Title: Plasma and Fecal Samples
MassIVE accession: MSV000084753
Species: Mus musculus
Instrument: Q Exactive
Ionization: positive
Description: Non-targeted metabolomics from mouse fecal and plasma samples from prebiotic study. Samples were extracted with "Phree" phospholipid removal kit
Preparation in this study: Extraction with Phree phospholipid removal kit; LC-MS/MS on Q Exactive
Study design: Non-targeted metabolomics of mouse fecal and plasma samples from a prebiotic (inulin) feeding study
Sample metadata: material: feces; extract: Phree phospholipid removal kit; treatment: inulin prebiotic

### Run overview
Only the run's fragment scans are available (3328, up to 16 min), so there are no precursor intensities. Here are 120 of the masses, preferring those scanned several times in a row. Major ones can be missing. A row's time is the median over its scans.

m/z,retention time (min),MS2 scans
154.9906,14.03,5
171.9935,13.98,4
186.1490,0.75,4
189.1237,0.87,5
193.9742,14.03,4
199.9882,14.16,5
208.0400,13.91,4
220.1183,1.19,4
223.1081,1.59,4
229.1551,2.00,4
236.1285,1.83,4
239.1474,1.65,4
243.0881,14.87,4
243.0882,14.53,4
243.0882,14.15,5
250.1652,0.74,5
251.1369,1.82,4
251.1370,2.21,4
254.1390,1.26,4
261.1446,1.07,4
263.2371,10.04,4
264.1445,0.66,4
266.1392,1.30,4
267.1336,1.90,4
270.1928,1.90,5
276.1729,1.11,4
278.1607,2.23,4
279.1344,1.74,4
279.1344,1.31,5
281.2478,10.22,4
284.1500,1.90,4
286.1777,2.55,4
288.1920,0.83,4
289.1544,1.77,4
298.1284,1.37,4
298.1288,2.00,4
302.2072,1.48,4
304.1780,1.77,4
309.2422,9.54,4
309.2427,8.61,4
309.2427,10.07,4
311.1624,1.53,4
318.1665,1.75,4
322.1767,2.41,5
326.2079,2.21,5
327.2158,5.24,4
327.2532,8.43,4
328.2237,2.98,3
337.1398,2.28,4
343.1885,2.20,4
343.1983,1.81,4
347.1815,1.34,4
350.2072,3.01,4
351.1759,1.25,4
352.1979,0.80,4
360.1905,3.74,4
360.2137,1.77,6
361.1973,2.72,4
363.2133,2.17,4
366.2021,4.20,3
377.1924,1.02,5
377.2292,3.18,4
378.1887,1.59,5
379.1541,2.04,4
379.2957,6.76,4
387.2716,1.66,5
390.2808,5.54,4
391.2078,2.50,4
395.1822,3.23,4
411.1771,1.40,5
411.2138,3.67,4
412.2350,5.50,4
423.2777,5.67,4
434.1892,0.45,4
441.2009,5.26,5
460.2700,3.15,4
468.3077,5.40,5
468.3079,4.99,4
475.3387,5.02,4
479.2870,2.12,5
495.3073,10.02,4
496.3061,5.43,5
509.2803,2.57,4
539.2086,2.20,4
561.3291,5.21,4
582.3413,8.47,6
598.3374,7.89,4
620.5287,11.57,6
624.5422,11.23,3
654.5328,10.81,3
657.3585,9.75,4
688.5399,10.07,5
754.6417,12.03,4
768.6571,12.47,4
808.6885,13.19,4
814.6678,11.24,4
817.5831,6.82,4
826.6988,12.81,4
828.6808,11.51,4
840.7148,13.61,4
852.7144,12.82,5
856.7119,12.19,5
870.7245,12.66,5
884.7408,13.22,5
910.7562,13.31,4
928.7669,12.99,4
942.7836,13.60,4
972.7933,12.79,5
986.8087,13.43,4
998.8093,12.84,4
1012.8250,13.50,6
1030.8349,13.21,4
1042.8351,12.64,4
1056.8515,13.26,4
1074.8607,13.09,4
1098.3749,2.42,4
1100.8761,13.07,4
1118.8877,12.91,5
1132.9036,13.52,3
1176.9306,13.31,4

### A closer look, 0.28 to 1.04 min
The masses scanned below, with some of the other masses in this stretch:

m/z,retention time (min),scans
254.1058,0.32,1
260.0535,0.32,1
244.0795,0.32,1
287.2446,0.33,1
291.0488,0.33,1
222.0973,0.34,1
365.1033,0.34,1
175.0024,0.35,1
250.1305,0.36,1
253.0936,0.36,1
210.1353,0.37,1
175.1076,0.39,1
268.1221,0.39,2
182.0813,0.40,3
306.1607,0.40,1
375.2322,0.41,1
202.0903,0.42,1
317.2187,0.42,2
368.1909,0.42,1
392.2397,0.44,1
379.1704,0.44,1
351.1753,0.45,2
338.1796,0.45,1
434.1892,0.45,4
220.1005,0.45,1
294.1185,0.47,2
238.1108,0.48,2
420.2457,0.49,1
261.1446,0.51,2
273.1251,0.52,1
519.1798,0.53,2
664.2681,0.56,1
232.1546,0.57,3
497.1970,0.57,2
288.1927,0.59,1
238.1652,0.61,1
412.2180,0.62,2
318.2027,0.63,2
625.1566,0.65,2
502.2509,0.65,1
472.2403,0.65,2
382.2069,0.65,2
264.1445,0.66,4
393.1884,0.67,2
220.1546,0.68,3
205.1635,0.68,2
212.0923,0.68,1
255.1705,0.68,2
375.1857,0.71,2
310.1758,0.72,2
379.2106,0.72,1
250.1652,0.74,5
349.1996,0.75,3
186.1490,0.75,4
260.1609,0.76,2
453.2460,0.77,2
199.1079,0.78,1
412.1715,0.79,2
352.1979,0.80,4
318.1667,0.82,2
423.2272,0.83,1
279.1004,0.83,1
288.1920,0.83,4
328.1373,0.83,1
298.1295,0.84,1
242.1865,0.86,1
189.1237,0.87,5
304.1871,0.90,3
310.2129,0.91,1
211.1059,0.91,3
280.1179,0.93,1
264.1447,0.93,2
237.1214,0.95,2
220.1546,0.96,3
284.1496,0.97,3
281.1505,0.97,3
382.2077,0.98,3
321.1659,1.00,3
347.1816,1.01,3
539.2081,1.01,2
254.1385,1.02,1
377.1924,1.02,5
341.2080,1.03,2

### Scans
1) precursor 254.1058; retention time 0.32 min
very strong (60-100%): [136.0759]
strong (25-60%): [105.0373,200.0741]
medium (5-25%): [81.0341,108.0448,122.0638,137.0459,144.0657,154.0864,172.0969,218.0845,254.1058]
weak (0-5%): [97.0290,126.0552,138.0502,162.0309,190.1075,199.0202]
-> Mass differences fit 2 H2O to 218.0845, 3 H2O to 200.0741. Candidate ion formulas, none certain: C9H20NO5S+, score 0.86. The first would be C9H19NO5S as [M+H]+. If C9H20NO5S+: fragment formulas: 218.0845 C9H16NO3S+, 200.0741 C9H14NO2S+, 190.1075 C8H16NO4+, 172.0969 C8H14NO3+, 154.0864 C8H12NO2+, 144.0657 C6H10NO3+, 136.0759 C8H10NO+, 122.0638 C4H12NOS+, 108.0448 C6H6NO+, 105.0373 C4H9OS+, 81.0341 C5H5O+.

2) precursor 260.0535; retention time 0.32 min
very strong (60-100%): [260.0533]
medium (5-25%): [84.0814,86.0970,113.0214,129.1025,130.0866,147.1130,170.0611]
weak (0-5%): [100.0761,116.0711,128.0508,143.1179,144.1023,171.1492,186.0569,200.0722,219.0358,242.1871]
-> Ion formula probably C8H15KNO6+. This ion alone may not settle the call.

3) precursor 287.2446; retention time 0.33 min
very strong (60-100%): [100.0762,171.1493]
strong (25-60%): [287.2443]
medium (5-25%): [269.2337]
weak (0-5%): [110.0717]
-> Likely N1,N12-Diacetylspermine, CC(=O)NCCCNCCCCNCCCNC(C)=O (C14H30N4O2, [M+H]+). Class: Carboximidic acids and derivatives.
Peak formulas, by exact mass:
- 100.0762 C5H10NO+ from *CCCNC(C)=O
- 171.1493 C9H19N2O+ from *CCCCNCCCNC(C)=O
- 269.2337 C14H29N4O+ (loss of H2O)
- 287.2443 C14H31N4O2+ precursor
Possible structures for C14H30N4O2 [M+H]+ (probability):
- N1,N12-Diacetylspermine, CC(=O)NCCCNCCCCNCCCNC(C)=O (0.73)
- other (0.27)

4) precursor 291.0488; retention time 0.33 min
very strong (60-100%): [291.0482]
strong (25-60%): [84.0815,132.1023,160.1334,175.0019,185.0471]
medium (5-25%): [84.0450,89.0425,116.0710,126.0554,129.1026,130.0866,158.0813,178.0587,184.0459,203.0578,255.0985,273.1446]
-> Ion formula C10H12KN4O4+; adduct and structure open. This ion alone may not settle the call.

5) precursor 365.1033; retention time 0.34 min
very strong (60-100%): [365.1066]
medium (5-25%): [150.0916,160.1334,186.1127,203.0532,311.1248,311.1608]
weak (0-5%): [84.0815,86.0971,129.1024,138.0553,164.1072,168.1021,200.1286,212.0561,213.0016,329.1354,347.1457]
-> Low-mass fragments fit 138.0553 C7H8NO2+, 129.1024 C6H13N2O+, 86.0971 C5H12N+, 84.0815 C5H10N+. Often a marker: 84.0815 (lysine or pipecolate immonium); isomers are possible.

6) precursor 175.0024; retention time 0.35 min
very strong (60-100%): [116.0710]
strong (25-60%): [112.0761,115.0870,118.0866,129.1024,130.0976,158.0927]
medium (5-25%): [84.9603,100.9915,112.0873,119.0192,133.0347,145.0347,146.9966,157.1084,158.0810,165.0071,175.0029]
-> Unassigned.

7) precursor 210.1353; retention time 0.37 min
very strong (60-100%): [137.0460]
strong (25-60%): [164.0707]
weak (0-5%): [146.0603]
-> Ion formula probably C9H16N5O+.
Peak formulas, by exact mass:
- 137.0460 C5H5N4O+ (loss of C4H11N)

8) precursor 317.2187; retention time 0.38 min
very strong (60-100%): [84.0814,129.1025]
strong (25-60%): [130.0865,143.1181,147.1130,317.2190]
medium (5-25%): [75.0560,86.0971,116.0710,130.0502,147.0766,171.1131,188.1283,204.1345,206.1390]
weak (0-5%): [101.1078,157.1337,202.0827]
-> Tentatively glycylisoleucyllysine, CCC(C)C(NC(=O)CN)C(=O)NC(CCCCN)C(=O)O or a related isomer (C14H28N4O4, [M+H]+). Class: Polypeptides.
Peak formulas, by exact mass:
- 75.0560 C2H7N2O+
- 84.0814 C5H10N+
- 86.0971 C5H12N+
- 101.1078 C5H13N2+
- 116.0710 C5H10NO2+
- 129.1025 C6H13N2O+ (loss of C8H16N2O3)
- 130.0502 C5H8NO3+ (loss of C9H21N3O)
- 130.0865 C6H12NO2+ (loss of C8H17N3O2)
- 143.1181 C7H15N2O+ (loss of C7H14N2O3)
- 147.0766 C5H11N2O3+ (loss of C9H18N2O)
- 147.1130 C6H15N2O2+ (loss of C8H14N2O2)
- 157.1337 C8H17N2O+ (loss of C6H12N2O3)
- 171.1131 C8H15N2O2+ (loss of C6H14N2O2)
- 188.1283 C9H18NO3+ (loss of C5H11N3O)
- 202.0827 C7H12N3O4+ (loss of C7H17N)
- 204.1345 C8H18N3O3+ (loss of C6H11NO)
- 206.1390 C9H20NO4+ (loss of C5H9N3)
- 317.2190 C14H29N4O4+ precursor
Possible structures for C14H28N4O4 [M+H]+ (probability):
- glycylisoleucyllysine, CCC(C)C(NC(=O)CN)C(=O)NC(CCCCN)C(=O)O (0.09)
- glycylleucyllysine, CC(C)CC(NC(=O)CN)C(=O)NC(CCCCN)C(=O)O (0.04)
- other (0.87)

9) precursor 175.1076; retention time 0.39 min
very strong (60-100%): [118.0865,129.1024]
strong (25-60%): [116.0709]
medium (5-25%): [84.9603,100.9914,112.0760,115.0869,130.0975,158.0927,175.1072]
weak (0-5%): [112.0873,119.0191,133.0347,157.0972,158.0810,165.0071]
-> Tentatively Gly-Val, CC(C)C(NC(=O)CN)C(=O)O or a related isomer (C7H14N2O3, [M+H]+). Class: Carboxylic acids and derivatives.
Peak formulas, by exact mass:
- 112.0760 C6H10NO+ (loss of CH5NO2)
- 115.0869 C5H11N2O+ (loss of C2H4O2)
- 116.0709 C5H10NO2+ (loss of C2H5NO)
- 118.0865 C5H12NO2+ (loss of C2H3NO)
- 129.1024 C6H13N2O+ (loss of CH2O2)
- 175.1072 C7H15N2O3+ precursor

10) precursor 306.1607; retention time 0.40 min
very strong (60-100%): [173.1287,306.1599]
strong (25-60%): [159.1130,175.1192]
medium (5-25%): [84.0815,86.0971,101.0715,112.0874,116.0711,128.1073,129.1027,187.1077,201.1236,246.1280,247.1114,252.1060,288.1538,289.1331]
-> Low-mass fragments fit 129.1027 C6H13N2O+, 128.1073 C7H14NO+, 101.0715 C4H9N2O+, 86.0971 C5H12N+, 84.0815 C5H10N+.

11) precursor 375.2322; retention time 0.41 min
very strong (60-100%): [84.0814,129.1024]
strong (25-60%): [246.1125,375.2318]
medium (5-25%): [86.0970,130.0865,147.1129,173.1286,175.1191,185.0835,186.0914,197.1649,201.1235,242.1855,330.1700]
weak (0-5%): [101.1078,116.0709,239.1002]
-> Low-mass fragments fit 147.1129 C6H15N2O2+, 130.0865 C6H12NO2+, 129.1024 C6H13N2O+, 86.0970 C5H12N+, 84.0814 C5H10N+. Often a marker: 86.0970 (leucine or isoleucine immonium), 84.0814 (lysine or pipecolate immonium); isomers are possible.

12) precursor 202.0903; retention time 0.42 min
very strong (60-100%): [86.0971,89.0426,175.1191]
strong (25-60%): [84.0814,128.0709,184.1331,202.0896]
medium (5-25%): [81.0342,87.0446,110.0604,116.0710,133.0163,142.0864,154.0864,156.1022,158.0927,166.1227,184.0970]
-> Ion formula probably C9H16NO2S+. May be an in-source fragment.
Peak formulas, by exact mass:
- 81.0342 C5H5O+ (loss of C4H11NOS)
- 84.0814 C5H10N+ (loss of C4H6O2S)
- 86.0971 C5H12N+ (loss of C4H4O2S)
- 87.0446 C4H7O2+ (loss of C5H9NS)
- 89.0426 C4H9S+ (loss of C5H7NO2)
- 110.0604 C6H8NO+ (loss of C3H8OS)
- 116.0710 C5H10NO2+ (loss of C4H6S)
- 128.0709 C6H10NO2+ (loss of C3H6S)
- 142.0864 C7H12NO2+ (loss of C2H4S)
- 154.0864 C8H12NO2+ (loss of CH4S)
- 156.1022 C8H14NO2+ (loss of CH2S)
- 202.0896 C9H16NO2S+ precursor

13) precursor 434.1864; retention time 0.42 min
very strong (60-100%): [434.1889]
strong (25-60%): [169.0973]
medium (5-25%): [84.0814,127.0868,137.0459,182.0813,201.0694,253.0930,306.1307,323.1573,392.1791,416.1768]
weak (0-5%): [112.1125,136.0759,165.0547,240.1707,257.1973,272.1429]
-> Likely formula C17H31N5O4S2 ([M+H]+, ion C17H32N5O4S2+). Class: Carboxylic acids and derivatives.
Peak formulas, by exact mass:
- 84.0814 C5H10N+
- 112.1125 C7H14N+
- 127.0868 C6H11N2O+
- 136.0759 C8H10NO+
- 165.0547 C9H9O3+
- 169.0973 C8H13N2O2+
- 182.0813 C9H12NO3+
- 240.1707 C12H22N3O2+ (loss of C5H10N2O2S2)
- 257.1973 C12H25N4O2+ (loss of C5H7NO2S2)
- 272.1429 C12H22N3O2S+ (loss of C5H10N2O2S)
- 306.1307 C12H24N3O2S2+ (loss of C5H8N2O2)
- 323.1573 C12H27N4O2S2+ (loss of C5H5NO2)
- 392.1791 C15H30N5O3S2+ (loss of C2H2O)
- 434.1889 C17H32N5O4S2+ precursor

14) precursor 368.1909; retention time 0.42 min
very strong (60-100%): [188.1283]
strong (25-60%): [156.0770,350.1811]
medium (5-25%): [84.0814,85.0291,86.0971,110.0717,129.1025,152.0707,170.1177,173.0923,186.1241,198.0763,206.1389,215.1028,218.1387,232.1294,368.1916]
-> Mass differences fit H2O to 350.1811, C6H10O5 to 206.1389, C6H12O6 to 188.1283. Low-mass fragments fit 173.0923 C7H13N2O3+, 156.0770 C6H10N3O2+, 129.1025 C6H13N2O+, 86.0971 C5H12N+, 85.0291 C4H5O2+, 84.0814 C5H10N+. Often a marker: 86.0971 (leucine or isoleucine immonium); isomers are possible. Candidate ion formulas, none certain: C14H27N5NaO5+, score 0.16.

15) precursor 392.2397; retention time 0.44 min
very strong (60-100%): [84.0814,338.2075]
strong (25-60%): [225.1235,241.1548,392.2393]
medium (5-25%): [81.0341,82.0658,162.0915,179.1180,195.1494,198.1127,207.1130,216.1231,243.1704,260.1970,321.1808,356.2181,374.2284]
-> C17H34N3O7+ fits the precursor's mass; [M+H]+ of C17H33N3O7. Structure not assigned.
Peak formulas, by exact mass:
- 81.0341 C5H5O+
- 82.0658 C5H8N+
- 84.0814 C5H10N+
- 162.0915 C10H12NO+
- 179.1180 C10H15N2O+
- 195.1494 C11H19N2O+ (loss of C6H15NO6)
- 198.1127 C10H16NO3+ (loss of C7H18N2O4)
- 207.1130 C11H15N2O2+
- 216.1231 C10H18NO4+ (loss of C7H16N2O3)
- 241.1548 C12H21N2O3+ (loss of C5H13NO4)
- 243.1704 C12H23N2O3+ (loss of C5H11NO4)
- 260.1970 C12H26N3O3+ (loss of C5H8O4)
- 321.1808 C17H25N2O4+
- 338.2075 C17H28N3O4+ (loss of 3 H2O)
- 356.2181 C17H30N3O5+ (loss of 2 H2O)
- 374.2284 C17H32N3O6+ (loss of H2O)
- 392.2393 C17H34N3O7+ precursor

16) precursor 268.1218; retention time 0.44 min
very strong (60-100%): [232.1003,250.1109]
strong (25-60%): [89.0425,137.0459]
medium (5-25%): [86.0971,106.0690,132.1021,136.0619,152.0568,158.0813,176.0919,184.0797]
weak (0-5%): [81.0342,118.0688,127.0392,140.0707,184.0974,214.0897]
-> Likely formula C10H21NO5S ([M+H]+, ion C10H22NO5S+). Class: Organooxygen compounds.
Peak formulas, by exact mass:
- 86.0971 C5H12N+ (loss of C5H10O5S)
- 89.0425 C4H9S+ (loss of C6H13NO5)
- 106.0690 C4H12NS+ (loss of C6H10O5)
- 132.1021 C6H14NO2+ (loss of C4H8O3S)
- 158.0813 C7H12NO3+
- 176.0919 C7H14NO4+ (loss of C3H8OS)
- 184.0797 C9H14NOS+
- 214.0897 C10H16NO2S+ (loss of 3 H2O)
- 232.1003 C10H18NO3S+ (loss of 2 H2O)
- 250.1109 C10H20NO4S+ (loss of H2O)
Possible structures for C10H21NO5S [M+H]+ (probability):
- CSCCCNC(C=O)C(O)C(O)C(O)CO (0.32)
- CSCCCNCC(=O)C(O)C(O)C(O)CO (in silico) (0.12)
- other (0.56)

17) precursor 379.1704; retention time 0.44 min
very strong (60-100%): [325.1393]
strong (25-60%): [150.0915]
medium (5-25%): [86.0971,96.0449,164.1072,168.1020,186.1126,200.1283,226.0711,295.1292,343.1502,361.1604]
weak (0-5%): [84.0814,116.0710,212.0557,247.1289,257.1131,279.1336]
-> Likely formula C15H26N2O9 ([M+H]+, ion C15H27N2O9+). This scan alone may not settle the call.
Peak formulas, by exact mass:
- 86.0971 C5H12N+
- 96.0449 C5H6NO+
- 116.0710 C5H10NO2+
- 150.0915 C9H12NO+
- 164.1072 C10H14NO+
- 168.1020 C9H14NO2+
- 186.1126 C9H16NO3+ (loss of C6H11NO6)
- 200.1283 C10H18NO3+ (loss of C5H9NO6)
- 247.1289 C10H19N2O5+ (loss of C5H8O4)
- 295.1292 C14H19N2O5+
- 325.1393 C15H21N2O6+ (loss of 3 H2O)
- 343.1502 C15H23N2O7+ (loss of 2 H2O)
- 361.1604 C15H25N2O8+ (loss of H2O)
Possible structures for C15H26N2O9 [M+H]+ (probability):
- CC(C)C(NCC1(O)OCC(O)C1O)C(=O)NC(CCC(=O)O)C(=O)O (in silico) (0.12)
- other (0.88)

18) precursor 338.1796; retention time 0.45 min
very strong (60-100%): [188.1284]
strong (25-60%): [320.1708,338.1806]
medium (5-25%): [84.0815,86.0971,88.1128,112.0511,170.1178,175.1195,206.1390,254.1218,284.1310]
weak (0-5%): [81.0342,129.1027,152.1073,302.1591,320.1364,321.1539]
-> Likely formula C14H27NO8 ([M+H]+, ion C14H28NO8+).
Peak formulas, by exact mass:
- 84.0815 C5H10N+
- 86.0971 C5H12N+
- 88.1128 C5H14N+
- 152.1073 C9H14NO+
- 170.1178 C9H16NO2+ (loss of C5H12O6)
- 188.1284 C9H18NO3+ (loss of C5H10O5)
- 206.1390 C9H20NO4+ (loss of C5H8O4)
- 320.1708 C14H26NO7+ (loss of H2O)
- 338.1806 C14H28NO8+ precursor

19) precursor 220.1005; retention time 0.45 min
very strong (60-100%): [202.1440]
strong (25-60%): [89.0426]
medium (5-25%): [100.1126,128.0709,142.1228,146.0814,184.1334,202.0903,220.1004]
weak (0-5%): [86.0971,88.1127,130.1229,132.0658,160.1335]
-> Likely formula C9H17NO3S ([M+H]+, ion C9H18NO3S+).

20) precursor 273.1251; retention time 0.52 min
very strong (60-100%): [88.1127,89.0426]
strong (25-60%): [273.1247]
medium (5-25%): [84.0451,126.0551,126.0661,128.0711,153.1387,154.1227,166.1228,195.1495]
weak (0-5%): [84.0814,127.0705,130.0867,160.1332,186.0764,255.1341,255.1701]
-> Low-mass fragments fit 153.1387 C9H17N2+, 128.0711 C6H10NO2+, 88.1127 C5H14N+, 84.0451 C4H6NO+.

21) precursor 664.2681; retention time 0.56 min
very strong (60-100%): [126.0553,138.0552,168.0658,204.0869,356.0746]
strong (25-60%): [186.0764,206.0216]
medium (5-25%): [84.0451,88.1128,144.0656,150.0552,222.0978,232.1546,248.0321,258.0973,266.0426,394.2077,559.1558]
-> Low-mass fragments fit 144.0656 C6H10NO3+, 138.0552 C7H8NO2+, 126.0553 C6H8NO2+, 88.1128 C5H14N+, 84.0451 C4H6NO+.

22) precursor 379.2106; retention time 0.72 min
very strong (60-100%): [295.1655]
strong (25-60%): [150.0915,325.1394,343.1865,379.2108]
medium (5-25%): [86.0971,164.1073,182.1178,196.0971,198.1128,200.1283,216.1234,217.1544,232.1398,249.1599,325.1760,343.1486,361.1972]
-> Low-mass fragments fit 164.1073 C10H14NO+, 86.0971 C5H12N+.

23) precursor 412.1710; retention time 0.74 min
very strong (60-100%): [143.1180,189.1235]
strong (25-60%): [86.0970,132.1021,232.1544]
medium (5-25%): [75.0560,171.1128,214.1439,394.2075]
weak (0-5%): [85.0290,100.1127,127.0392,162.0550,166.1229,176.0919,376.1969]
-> Low-mass fragments fit 132.1021 C6H14NO2+, 86.0970 C5H12N+, 75.0560 C2H7N2O+. Often a marker: 86.0970 (leucine or isoleucine immonium); isomers are possible. Candidate ion formulas, none certain: C18H26N3O8+, score 0.16.

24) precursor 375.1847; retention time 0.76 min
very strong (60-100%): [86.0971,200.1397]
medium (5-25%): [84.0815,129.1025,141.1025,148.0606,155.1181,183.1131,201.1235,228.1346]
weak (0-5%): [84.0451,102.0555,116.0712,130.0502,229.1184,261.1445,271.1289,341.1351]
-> Low-mass fragments fit 141.1025 C7H13N2O+, 129.1025 C6H13N2O+, 86.0971 C5H12N+, 84.0815 C5H10N+. Often a marker: 86.0971 (leucine or isoleucine immonium); isomers are possible.

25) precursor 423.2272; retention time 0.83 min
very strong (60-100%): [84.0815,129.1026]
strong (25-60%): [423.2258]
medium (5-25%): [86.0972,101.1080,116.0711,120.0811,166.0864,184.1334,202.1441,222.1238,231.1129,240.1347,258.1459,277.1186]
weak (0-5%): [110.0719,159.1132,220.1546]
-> Low-mass fragments fit 129.1026 C6H13N2O+, 120.0811 C8H10N+, 116.0711 C5H10NO2+, 101.1080 C5H13N2+, 86.0972 C5H12N+, 84.0815 C5H10N+. Often a marker: 84.0815 (lysine or pipecolate immonium); isomers are possible. Candidate ion formulas, none certain: C17H35N4O6S+, score 0.46.

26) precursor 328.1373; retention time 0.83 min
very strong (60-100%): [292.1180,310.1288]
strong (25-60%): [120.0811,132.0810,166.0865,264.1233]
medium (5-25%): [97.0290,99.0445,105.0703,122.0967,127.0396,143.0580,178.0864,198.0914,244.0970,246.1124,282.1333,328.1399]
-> Likely formula C15H21NO7 ([M+H]+, ion C15H22NO7+).
Peak formulas, by exact mass:
- 97.0290 C5H5O2+
- 99.0445 C5H7O2+
- 105.0703 C8H9+
- 120.0811 C8H10N+
- 122.0967 C8H12N+
- 127.0396 C6H7O3+
- 132.0810 C9H10N+ (loss of C6H12O7)
- 166.0865 C9H12NO2+ (loss of C6H10O5)
- 178.0864 C10H12NO2+ (loss of C5H10O5)
- 198.0914 C13H12NO+
- 244.0970 C14H14NO3+
- 246.1124 C14H16NO3+
- 264.1233 C14H18NO4+ (loss of CH2O2 + H2O)
- 282.1333 C14H20NO5+ (loss of CH2O2)
- 292.1180 C15H18NO5+ (loss of 2 H2O)
- 310.1288 C15H20NO6+ (loss of H2O)
- 328.1399 C15H22NO7+ precursor

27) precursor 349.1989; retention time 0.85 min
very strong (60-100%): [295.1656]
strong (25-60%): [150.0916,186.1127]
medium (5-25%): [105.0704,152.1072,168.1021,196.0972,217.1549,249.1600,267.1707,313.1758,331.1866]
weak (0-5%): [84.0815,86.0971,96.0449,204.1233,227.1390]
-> Likely formula C15H28N2O7 ([M+H]+, ion C15H29N2O7+). Class: Carboxylic acids and derivatives.
Peak formulas, by exact mass:
- 105.0704 C8H9+
- 150.0916 C9H12NO+
- 152.1072 C9H14NO+ (loss of C6H15NO6)
- 168.1021 C9H14NO2+ (loss of C6H15NO5)
- 186.1127 C9H16NO3+ (loss of C6H13NO4)
- 217.1549 C10H21N2O3+ (loss of C5H8O4)
- 227.1390 C11H19N2O3+ (loss of C4H10O4)
- 249.1600 C14H21N2O2+
- 267.1707 C14H23N2O3+
- 295.1656 C15H23N2O4+ (loss of 3 H2O)
- 313.1758 C15H25N2O5+ (loss of 2 H2O)
- 331.1866 C15H27N2O6+ (loss of H2O)

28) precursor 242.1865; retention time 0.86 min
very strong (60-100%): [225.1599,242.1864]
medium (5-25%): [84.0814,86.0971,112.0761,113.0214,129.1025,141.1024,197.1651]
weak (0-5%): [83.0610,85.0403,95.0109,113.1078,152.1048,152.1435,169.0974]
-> Likely formula C12H23N3O2 ([M+H]+, ion C12H24N3O2+).
Peak formulas, by exact mass:
- 83.0610 C4H7N2+ (loss of C8H17NO2)
- 84.0814 C5H10N+ (loss of C7H14N2O2)
- 86.0971 C5H12N+ (loss of C7H12N2O2)
- 112.0761 C6H10NO+ (loss of C6H14N2O)
- 113.1078 C6H13N2+ (loss of C6H11NO2)
- 129.1025 C6H13N2O+ (loss of C6H11NO)
- 141.1024 C7H13N2O+ (loss of C5H11NO)
- 197.1651 C11H21N2O+ (loss of CH3NO)
- 225.1599 C12H21N2O2+ (loss of NH3)
- 242.1864 C12H24N3O2+ precursor
Possible structures for C12H23N3O2 [M+H]+ (probability):
- 3-(4-aminobutyl)-6-(2-methylpropyl)piperazine-2,5-dione, CC(C)CC1NC(=O)C(CCCCN)NC1=O (0.40)
- 3-(4-aminobutyl)-6-[(2S)-butan-2-yl]piperazine-2,5-dione, CCC(C)C1NC(=O)C(CCCCN)NC1=O (in silico) (0.10)
- other (0.50)

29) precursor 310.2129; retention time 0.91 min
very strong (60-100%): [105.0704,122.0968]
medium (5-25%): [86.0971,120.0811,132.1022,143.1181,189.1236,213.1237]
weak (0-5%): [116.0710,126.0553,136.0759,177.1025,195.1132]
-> Ion formula probably C16H28N3O3+.
Peak formulas, by exact mass:
- 86.0971 C5H12N+
- 105.0704 C8H9+
- 120.0811 C8H10N+ (loss of C8H18N2O3)
- 122.0968 C8H12N+ (loss of C8H16N2O3)
- 132.1022 C6H14NO2+ (loss of C10H14N2O)
- 143.1181 C7H15N2O+ (loss of C9H13NO2)
- 189.1236 C8H17N2O3+ (loss of C8H11N)
- 213.1237 C10H17N2O3+ (loss of C6H11N)

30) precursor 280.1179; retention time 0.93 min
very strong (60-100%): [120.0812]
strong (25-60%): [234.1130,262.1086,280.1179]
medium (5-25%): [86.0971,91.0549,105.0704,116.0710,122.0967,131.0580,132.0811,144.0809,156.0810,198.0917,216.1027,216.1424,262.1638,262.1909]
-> Ion formula probably C14H18NO5+.
Peak formulas, by exact mass:
- 86.0971 C5H12N+ (loss of C9H6O5)
- 91.0549 C7H7+ (loss of C7H11NO5)
- 105.0704 C8H9+ (loss of C6H9NO5)
- 116.0710 C5H10NO2+ (loss of C9H8O3)
- 120.0812 C8H10N+ (loss of C6H8O5)
- 122.0967 C8H12N+ (loss of C6H6O5)
- 132.0811 C9H10N+ (loss of C5H8O5)
- 144.0809 C10H10N+ (loss of C4H8O5)
- 156.0810 C11H10N+ (loss of C3H8O5)
- 198.0917 C13H12NO+
- 216.1027 C13H14NO2+ (loss of CH2O2 + H2O)
- 234.1130 C13H16NO3+ (loss of CH2O2)
- 262.1086 C14H16NO4+ (loss of H2O)
- 280.1179 C14H18NO5+ precursor

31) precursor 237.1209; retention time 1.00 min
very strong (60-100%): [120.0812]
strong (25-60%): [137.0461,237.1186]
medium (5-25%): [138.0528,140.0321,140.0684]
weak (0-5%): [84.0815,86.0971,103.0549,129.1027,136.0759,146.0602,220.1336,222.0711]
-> Ion formula probably C10H18N2NaO3+. Class: Carboxylic acids and derivatives.
Peak formulas, by exact mass:
- 120.0812 C8H10N+
- 138.0528 C5H9NNaO2+ (loss of C5H9NO)
- 140.0321 C4H7NNaO3+ (loss of C6H11N)
- 140.0684 C5H11NNaO2+ (loss of C5H7NO)

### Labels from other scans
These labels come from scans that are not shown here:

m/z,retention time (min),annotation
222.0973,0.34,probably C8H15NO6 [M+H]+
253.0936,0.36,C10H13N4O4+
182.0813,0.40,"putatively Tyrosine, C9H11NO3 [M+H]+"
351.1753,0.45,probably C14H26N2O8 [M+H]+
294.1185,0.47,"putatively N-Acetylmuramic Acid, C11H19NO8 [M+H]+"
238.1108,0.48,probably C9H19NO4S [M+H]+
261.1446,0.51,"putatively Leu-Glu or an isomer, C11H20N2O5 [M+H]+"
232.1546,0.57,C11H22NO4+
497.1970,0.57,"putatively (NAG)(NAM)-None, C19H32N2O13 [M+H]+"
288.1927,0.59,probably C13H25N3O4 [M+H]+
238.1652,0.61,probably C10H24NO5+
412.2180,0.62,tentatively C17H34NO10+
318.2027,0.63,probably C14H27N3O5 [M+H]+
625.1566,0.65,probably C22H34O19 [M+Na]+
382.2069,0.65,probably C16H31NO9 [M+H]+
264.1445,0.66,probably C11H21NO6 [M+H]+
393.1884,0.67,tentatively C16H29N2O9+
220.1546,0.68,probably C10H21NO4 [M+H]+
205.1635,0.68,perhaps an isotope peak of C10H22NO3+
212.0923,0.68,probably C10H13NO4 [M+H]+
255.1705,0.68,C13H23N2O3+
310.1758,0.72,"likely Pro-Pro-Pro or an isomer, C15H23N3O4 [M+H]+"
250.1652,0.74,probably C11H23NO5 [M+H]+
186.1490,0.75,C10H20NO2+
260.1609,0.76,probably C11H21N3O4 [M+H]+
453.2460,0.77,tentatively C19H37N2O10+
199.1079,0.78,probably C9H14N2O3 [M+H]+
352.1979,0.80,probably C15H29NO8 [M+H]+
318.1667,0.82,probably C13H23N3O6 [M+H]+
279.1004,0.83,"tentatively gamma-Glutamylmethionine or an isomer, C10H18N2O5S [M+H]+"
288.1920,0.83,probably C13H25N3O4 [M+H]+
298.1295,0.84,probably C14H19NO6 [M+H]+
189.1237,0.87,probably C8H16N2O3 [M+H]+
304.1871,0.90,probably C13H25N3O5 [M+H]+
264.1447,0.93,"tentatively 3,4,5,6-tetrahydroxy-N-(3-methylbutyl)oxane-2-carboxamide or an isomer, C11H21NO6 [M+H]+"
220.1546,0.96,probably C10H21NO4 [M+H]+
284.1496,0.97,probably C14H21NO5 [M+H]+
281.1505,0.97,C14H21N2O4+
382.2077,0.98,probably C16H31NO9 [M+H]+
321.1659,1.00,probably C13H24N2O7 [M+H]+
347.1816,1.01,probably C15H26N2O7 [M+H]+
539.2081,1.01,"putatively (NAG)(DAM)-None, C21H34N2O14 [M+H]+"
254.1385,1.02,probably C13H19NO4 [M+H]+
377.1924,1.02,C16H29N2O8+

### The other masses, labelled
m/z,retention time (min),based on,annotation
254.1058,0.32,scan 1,no label
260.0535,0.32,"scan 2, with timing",probably [M+K]+ of the molecule that gives 222.0973 (C8H15NO6)
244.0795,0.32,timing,probably [M+Na]+ of the molecule that gives 222.0973 (C8H15NO6)
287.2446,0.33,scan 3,"likely N1,N12-Diacetylspermine, C14H30N4O2 [M+H]+"
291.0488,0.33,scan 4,probably C10H12KN4O4+
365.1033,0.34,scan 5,no label
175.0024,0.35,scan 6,no label
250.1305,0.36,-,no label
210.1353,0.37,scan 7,tentatively C9H16N5O+
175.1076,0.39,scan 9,"tentatively Gly-Val or an isomer, C7H14N2O3 [M+H]+"
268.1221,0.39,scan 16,probably C10H21NO5S [M+H]+
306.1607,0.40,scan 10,no label
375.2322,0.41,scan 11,no label
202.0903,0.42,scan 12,tentatively C9H16NO2S+
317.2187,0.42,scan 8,"tentatively glycylisoleucyllysine or an isomer, C14H28N4O4 [M+H]+"
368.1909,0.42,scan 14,no label
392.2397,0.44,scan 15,probably C17H33N3O7 [M+H]+
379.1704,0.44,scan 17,probably C15H26N2O9 [M+H]+
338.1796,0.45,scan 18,probably C14H27NO8 [M+H]+
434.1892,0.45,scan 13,probably C17H31N5O4S2 [M+H]+
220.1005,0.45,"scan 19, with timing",probably [M+H-H2O]+ of the molecule that gives 238.1108 (C9H19NO4S)
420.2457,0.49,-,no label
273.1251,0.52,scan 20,no label
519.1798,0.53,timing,probably [M+Na]+ of the molecule that gives 497.1970 (putatively (NAG)(NAM)-None)
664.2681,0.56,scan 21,no label
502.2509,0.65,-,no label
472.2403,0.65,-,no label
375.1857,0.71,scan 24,no label
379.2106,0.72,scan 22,no label
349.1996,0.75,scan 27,probably C15H28N2O7 [M+H]+
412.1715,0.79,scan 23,no label
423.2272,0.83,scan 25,no label
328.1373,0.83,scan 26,probably C15H21NO7 [M+H]+
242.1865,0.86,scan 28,probably C12H23N3O2 [M+H]+
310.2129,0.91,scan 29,tentatively C16H28N3O3+
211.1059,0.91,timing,probably [M+Na]+ of the molecule that gives 189.1237 (C8H16N2O3)
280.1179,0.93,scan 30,tentatively C14H18NO5+
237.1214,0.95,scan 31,tentatively C10H18N2NaO3+
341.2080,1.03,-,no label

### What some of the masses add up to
- At 0.34 min, 3 masses probably come from one molecule, C8H15NO6: 222.0973 [M+H]+, 244.0795 [M+Na]+ and 260.0535 [M+K]+.
- At 0.48 min, 2 masses probably come from one molecule, C9H19NO4S: 238.1108 [M+H]+ and 220.1005 [M+H-H2O]+.
- At 0.57 min, 2 masses probably come from one molecule, putatively (NAG)(NAM)-None (C19H32N2O13): 497.1970 [M+H]+ and 519.1798 [M+Na]+.
- At 0.87 min, 2 masses probably come from one molecule, C8H16N2O3: 189.1237 [M+H]+ and 211.1059 [M+Na]+.